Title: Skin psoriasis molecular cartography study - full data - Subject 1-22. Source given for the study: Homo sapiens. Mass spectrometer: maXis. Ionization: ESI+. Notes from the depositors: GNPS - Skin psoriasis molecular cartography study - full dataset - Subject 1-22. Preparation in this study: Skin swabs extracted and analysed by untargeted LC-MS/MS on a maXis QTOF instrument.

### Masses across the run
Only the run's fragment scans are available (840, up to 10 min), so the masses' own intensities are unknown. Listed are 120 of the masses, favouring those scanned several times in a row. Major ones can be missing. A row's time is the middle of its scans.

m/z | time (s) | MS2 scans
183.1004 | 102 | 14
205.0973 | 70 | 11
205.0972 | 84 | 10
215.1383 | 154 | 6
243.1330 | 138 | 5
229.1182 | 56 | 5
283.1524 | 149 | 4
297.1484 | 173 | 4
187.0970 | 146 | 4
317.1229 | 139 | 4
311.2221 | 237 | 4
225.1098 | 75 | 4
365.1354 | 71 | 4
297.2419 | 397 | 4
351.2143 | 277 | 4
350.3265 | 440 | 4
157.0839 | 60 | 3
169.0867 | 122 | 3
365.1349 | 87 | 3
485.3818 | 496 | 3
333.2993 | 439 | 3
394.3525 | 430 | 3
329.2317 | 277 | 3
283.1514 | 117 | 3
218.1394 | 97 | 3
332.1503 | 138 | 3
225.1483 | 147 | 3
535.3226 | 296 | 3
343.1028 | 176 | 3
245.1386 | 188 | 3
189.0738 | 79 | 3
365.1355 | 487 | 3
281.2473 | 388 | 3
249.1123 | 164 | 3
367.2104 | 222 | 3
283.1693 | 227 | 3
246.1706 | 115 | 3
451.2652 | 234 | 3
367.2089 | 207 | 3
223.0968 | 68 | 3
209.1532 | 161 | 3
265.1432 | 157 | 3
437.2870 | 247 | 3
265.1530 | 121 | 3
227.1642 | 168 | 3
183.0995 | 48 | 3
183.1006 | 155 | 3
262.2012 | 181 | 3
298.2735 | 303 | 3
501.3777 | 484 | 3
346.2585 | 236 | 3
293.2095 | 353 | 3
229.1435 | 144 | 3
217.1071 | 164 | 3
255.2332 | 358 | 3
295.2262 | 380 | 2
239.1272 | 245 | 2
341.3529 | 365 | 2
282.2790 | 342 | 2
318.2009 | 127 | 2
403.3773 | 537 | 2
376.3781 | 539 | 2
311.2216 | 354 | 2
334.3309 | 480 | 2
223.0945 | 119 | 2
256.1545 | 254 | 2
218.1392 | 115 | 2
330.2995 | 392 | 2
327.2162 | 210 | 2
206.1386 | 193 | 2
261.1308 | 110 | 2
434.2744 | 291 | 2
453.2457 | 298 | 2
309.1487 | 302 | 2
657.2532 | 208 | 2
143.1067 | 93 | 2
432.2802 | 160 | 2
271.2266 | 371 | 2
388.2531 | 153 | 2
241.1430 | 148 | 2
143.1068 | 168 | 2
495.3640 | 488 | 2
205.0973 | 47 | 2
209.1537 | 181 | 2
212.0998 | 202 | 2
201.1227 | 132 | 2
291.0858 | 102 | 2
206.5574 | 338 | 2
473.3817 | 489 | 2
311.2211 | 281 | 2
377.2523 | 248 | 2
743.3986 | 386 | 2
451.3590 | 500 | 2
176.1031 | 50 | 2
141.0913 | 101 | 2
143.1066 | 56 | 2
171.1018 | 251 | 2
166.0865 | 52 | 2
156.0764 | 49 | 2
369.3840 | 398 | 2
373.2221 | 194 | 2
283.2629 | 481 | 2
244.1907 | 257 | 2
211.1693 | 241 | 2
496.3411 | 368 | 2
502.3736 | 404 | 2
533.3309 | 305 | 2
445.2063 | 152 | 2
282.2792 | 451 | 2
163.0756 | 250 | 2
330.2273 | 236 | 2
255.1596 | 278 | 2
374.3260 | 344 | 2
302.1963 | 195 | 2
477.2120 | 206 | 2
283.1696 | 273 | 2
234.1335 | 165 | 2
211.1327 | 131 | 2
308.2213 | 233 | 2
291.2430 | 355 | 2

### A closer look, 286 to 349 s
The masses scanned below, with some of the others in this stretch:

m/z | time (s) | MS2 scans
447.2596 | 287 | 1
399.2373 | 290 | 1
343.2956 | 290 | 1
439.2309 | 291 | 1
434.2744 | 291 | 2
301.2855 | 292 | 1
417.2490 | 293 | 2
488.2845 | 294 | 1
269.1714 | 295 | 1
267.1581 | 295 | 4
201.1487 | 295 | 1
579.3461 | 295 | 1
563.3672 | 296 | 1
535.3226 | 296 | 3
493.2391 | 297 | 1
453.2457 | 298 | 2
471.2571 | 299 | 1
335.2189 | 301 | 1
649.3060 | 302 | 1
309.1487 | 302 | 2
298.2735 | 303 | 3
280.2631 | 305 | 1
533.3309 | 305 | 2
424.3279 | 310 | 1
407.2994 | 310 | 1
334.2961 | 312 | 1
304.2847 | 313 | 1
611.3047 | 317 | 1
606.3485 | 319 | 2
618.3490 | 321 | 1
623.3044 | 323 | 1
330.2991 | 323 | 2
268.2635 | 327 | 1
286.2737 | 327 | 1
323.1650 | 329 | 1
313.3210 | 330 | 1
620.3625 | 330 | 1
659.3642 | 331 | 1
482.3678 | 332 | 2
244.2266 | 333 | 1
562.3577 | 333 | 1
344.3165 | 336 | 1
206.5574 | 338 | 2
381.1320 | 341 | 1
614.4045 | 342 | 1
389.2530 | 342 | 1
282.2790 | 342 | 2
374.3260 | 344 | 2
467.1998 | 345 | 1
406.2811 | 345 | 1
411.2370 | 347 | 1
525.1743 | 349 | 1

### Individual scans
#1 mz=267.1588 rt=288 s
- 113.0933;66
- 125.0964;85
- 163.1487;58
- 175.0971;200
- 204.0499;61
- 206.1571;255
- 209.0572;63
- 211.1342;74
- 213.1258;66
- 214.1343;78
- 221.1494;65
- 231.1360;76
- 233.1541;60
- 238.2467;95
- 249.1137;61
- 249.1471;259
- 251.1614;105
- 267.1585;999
Likely formula C15H22O4 ([M+H]+, ion C15H23O4+).

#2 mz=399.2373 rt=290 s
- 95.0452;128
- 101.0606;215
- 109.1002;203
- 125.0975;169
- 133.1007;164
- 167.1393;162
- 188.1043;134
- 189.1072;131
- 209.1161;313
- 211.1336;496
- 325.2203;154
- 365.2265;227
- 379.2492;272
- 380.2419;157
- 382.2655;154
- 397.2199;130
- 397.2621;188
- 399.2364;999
Best ion formula, uncertain: C21H35O7+.

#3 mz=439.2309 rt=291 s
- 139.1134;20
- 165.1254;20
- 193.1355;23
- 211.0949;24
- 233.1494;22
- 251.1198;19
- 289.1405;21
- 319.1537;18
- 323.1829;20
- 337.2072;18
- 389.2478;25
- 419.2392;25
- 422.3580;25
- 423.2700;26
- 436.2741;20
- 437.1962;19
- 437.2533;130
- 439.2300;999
Composition C21H36NaO8+; not identified further. Another ion of the same compound would help confirm this.

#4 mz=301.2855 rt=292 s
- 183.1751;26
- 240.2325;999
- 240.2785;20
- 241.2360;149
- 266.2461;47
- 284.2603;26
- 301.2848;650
Likely lauramidopropyl dimethylamine oxide, CCCCCCCCCCCC(=O)NCCC[N+](C)(C)[O-] or a close isomer (C17H36N2O2, [M+H]+). Class: Fatty Acyls.
Fragment ions: 240.2325 = C15H30NO+; 266.2461 = C17H32NO+; 301.2848 = C17H37N2O2+ (precursor)

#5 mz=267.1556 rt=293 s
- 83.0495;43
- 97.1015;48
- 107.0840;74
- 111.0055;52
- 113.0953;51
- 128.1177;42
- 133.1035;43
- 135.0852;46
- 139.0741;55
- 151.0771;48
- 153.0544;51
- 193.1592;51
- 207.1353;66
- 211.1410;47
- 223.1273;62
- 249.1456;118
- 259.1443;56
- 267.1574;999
Precursor loses H2O to 249.1456, C2H4O2 to 207.1353. Low-mass fragments fit 97.1015 C7H13+.

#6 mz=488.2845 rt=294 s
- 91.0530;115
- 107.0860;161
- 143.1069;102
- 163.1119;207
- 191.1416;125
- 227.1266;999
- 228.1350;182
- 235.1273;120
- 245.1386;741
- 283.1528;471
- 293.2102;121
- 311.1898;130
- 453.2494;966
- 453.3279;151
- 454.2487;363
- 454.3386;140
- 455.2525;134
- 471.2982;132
Best ion formula, uncertain: C24H42NO9+.
Fragment ions: 91.0530 = C7H7+; 107.0860 = C8H11+; 143.1069 = C8H15O2+; 163.1119 = C11H15O+; 191.1416 = C13H19O+; 227.1266 = C12H19O4+; 245.1386 = C12H21O5+; 283.1528 = C15H23O5+; 293.2102 = C18H29O3+; 453.2494 = C24H37O8+

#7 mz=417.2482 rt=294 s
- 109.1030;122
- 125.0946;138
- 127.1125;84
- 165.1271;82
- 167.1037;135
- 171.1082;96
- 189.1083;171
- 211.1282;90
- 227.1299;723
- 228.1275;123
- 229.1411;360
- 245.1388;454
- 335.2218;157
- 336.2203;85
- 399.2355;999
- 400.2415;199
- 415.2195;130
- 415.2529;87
Best ion formula, uncertain: C21H37O8+. Another ion of the same compound would help confirm this.

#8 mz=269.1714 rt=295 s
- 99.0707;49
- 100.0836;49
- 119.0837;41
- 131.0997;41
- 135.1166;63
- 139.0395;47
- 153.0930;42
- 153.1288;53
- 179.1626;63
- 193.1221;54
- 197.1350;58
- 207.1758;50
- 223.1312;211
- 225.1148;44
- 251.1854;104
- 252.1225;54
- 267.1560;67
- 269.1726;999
Not annotated.

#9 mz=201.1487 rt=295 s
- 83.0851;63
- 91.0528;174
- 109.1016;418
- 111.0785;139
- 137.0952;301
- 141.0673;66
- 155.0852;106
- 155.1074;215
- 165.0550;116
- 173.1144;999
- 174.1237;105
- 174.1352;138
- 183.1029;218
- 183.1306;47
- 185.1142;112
Best ion formula, uncertain: C11H21O3+. This scan alone may not settle the call. Some main peaks are unassigned, so the spectrum may be mixed.

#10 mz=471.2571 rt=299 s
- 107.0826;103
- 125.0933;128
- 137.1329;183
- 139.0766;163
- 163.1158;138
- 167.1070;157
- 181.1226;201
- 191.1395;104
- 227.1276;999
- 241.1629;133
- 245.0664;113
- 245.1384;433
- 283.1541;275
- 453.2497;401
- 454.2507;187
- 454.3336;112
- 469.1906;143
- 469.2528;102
Best ion formula, uncertain: C24H39O9+.
Fragment ions: 137.1329 = C10H17+; 167.1070 = C10H15O2+; 181.1226 = C11H17O2+; 227.1276 = C12H19O4+; 245.0664 = C10H13O7+; 245.1384 = C12H21O5+; 283.1541 = C15H23O5+; 453.2497 = C24H37O8+

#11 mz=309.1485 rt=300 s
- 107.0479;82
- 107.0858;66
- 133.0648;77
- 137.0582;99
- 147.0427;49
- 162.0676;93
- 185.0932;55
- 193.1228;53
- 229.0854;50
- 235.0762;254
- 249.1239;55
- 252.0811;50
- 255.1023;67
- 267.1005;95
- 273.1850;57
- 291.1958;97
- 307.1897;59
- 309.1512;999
Precursor loses C3H6 to 267.1005. Low-mass fragments fit 107.0858 C8H11+.

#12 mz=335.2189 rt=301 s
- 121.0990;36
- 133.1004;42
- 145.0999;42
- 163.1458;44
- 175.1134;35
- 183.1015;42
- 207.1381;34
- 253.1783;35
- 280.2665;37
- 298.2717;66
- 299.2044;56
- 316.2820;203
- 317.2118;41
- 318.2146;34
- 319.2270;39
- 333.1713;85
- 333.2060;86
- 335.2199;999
Composition C20H31O4+; not identified further. This scan alone may not settle the call.

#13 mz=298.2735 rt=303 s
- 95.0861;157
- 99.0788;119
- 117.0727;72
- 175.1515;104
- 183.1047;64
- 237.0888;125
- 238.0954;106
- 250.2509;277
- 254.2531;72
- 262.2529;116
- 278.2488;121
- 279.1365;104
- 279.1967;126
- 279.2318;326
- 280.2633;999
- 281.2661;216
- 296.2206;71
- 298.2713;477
Composition C18H36NO2+; not identified further.
Fragment ions: 95.0861 = C7H11+; 250.2509 = C17H32N+; 262.2529 = C18H32N+; 280.2633 = C18H34NO+; 298.2713 = C18H36NO2+ (precursor)

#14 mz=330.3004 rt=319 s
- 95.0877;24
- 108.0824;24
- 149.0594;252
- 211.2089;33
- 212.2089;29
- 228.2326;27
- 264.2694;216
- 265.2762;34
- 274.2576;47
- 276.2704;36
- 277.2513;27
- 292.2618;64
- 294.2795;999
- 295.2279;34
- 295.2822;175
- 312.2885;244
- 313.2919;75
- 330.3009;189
Likely formula C19H39NO3 ([M+H]+, ion C19H40NO3+).
Fragment ions: 264.2694 = C18H34N+; 294.2795 = C19H36NO+; 312.2885 = C19H38NO2+; 330.3009 = C19H40NO3+ (precursor)

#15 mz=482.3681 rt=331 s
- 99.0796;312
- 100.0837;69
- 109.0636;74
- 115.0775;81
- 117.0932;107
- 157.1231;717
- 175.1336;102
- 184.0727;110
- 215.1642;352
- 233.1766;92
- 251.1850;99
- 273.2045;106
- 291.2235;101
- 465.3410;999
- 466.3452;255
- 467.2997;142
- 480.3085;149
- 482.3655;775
Likely formula C24H48O8 ([M+NH4]+, ion C24H52NO8+).
Chance of each structure for C24H48O8 [M+NH4]+: CCC(C)(C)C(=O)OCCCOCCCOCCCOCCCOCCCOCCCO, p=0.10; C=CCOCC(C)OCC(C)OCC(C)OCC(C)OCC(C)OCC(C)OCC(C)O (in silico), p=0.09; not listed, p=0.81
Fragment ions: 99.0796 = C6H11O+; 109.0636 = C7H9O+; 157.1231 = C9H17O2+; 175.1336 = C9H19O3+; 215.1642 = C12H23O3+; 251.1850 = C12H27O5+; 465.3410 = C24H49O8+; 482.3655 = C24H52NO8+ (precursor)

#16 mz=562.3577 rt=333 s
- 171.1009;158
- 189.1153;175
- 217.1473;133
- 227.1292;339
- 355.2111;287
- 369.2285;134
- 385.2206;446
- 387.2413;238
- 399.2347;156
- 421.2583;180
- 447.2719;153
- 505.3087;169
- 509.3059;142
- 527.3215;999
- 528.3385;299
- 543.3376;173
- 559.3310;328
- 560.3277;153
Best ion formula, uncertain: C26H53NNaO10+. Another ion of the same compound would help confirm this.
Fragment ions: 171.1009 = C9H15O3+; 189.1153 = C12H15NO+•; 217.1473 = C14H19NO+•; 227.1292 = C12H19O4+; 355.2111 = C17H32NaO6+; 385.2206 = C18H34NaO7+; 399.2347 = C19H36NaO7+; 421.2583 = C24H37O6+

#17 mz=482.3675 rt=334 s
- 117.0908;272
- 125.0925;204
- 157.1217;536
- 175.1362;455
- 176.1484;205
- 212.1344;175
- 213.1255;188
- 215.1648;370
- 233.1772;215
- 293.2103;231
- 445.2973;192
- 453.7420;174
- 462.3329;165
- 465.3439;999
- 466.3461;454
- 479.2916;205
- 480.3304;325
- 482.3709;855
Composition C24H52NO8+; not identified further. This scan alone may not settle the call.

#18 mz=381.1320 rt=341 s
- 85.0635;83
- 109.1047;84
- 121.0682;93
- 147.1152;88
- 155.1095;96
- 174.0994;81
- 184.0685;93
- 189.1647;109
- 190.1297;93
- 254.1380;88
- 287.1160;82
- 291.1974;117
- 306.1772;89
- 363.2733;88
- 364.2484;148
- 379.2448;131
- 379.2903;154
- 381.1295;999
Best ion formula, uncertain: C20H22NaO6+. This scan alone may not settle the call.

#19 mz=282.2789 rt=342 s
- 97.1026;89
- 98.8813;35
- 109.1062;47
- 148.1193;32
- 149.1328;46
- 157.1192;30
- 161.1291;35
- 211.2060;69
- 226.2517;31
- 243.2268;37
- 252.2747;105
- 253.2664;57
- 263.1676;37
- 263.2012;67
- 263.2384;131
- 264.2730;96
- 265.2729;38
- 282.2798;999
Best ion formula, uncertain: C18H36NO+.

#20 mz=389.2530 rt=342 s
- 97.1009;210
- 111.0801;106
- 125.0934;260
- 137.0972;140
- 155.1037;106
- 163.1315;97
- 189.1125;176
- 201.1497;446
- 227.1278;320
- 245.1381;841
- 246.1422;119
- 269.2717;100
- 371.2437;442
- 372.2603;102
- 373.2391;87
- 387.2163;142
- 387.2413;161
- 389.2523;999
Best ion formula, uncertain: C20H37O7+.
Fragment ions: 97.1009 = C7H13+; 111.0801 = C7H11O+; 137.0972 = C9H13O+; 163.1315 = C8H19O3+; 189.1125 = C9H17O4+; 201.1497 = C11H21O3+; 227.1278 = C12H19O4+; 245.1381 = C12H21O5+; 371.2437 = C20H35O6+; 389.2523 = C20H37O7+ (precursor)

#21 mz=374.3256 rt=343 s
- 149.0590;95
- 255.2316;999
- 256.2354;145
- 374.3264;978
Tentatively bis(2-hydroxyethyl)-methyl-(2-tetradecanoyloxyethyl)azanium, CCCCCCCCCCCCCC(=O)OCC[N+](C)(CCO)CCO or a related isomer (C21H44NO4, [M]+).
Fragment ions: 255.2316 = C16H31O2+; 374.3264 = C21H44NO4+ (precursor)

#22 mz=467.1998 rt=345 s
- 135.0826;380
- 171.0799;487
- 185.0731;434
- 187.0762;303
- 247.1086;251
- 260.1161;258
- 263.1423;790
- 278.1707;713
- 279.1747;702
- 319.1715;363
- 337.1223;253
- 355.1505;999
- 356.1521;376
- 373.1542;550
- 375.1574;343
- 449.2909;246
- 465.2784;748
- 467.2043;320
Composition C25H33ClFO5+; not identified further. Class: Steroids and steroid derivatives.
Fragment ions: 135.0826 = C6H12FO2+; 171.0799 = C12H11O+; 247.1086 = C12H20ClO3+; 319.1715 = C19H24FO3+; 373.1542 = C22H26ClO3+; 375.1574 = C21H24FO5+; 467.2043 = C25H33ClFO5+ (precursor)

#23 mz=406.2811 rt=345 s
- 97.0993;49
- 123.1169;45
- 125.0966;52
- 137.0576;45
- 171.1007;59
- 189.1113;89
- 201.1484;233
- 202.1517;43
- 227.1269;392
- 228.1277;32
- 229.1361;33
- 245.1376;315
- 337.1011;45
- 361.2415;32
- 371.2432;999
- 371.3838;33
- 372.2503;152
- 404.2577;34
Best ion formula, uncertain: C20H40NO7+.
Fragment ions: 123.1169 = C9H15+; 125.0966 = C8H13O+; 171.1007 = C9H15O3+; 189.1113 = C9H17O4+; 201.1484 = C11H21O3+; 245.1376 = C12H21O5+; 371.2432 = C20H35O6+

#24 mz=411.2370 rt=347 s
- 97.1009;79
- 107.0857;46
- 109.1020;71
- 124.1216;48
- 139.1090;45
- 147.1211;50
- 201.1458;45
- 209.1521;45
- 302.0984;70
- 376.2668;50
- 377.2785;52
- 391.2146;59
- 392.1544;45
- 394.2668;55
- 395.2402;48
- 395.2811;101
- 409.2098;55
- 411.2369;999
Best ion formula, uncertain: C20H36NaO7+. Another ion of the same compound would help confirm this.

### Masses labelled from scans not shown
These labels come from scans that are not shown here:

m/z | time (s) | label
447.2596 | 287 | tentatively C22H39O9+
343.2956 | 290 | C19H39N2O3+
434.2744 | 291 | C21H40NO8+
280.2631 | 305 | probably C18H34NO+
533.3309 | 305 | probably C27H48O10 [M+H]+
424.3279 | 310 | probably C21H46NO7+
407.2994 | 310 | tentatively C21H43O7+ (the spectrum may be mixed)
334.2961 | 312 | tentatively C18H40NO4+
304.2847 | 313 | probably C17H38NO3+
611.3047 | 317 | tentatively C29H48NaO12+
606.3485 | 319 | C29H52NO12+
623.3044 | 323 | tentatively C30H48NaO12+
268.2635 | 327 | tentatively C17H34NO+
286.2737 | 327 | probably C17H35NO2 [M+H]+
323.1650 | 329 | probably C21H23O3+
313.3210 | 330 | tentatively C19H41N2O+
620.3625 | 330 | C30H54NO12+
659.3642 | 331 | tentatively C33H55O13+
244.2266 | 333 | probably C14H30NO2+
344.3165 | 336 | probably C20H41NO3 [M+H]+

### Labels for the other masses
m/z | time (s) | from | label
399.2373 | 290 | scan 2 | tentatively C21H35O7+
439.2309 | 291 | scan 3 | probably C21H36NaO8+
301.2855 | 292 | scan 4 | likely lauramidopropyl dimethylamine oxide or an isomer, C17H36N2O2 [M+H]+, usually a lab contaminant
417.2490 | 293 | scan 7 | tentatively C21H37O8+
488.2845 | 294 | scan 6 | tentatively C24H42NO9+
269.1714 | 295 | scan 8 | unknown
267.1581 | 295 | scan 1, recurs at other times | probably C15H22O4 [M+H]+ (perhaps background, or a peak's tail)
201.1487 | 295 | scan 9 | tentatively C11H21O3+ (the spectrum may be mixed)
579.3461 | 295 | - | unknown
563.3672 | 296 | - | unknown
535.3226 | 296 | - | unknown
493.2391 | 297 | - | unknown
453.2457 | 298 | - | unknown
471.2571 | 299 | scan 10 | tentatively C24H39O9+
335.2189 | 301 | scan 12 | probably C20H31O4+
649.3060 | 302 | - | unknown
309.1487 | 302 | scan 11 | unknown
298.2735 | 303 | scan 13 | C18H36NO2+
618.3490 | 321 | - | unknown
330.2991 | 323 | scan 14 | probably C19H39NO3 [M+H]+
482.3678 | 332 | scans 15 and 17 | probably C24H48O8 [M+NH4]+
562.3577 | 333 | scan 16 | tentatively C26H53NNaO10+
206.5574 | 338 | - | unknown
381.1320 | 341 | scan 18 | tentatively C20H22NaO6+
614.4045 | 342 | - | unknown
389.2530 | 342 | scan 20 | tentatively C20H37O7+
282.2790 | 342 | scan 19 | tentatively C18H36NO+
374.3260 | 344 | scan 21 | tentatively bis(2-hydroxyethyl)-methyl-(2-tetradecanoyloxyethyl)azanium or an isomer, C21H44NO4 [M]+, usually a lab contaminant
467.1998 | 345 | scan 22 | C25H33ClFO5+
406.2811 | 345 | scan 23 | tentatively C20H40NO7+
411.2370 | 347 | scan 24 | tentatively C20H36NaO7+
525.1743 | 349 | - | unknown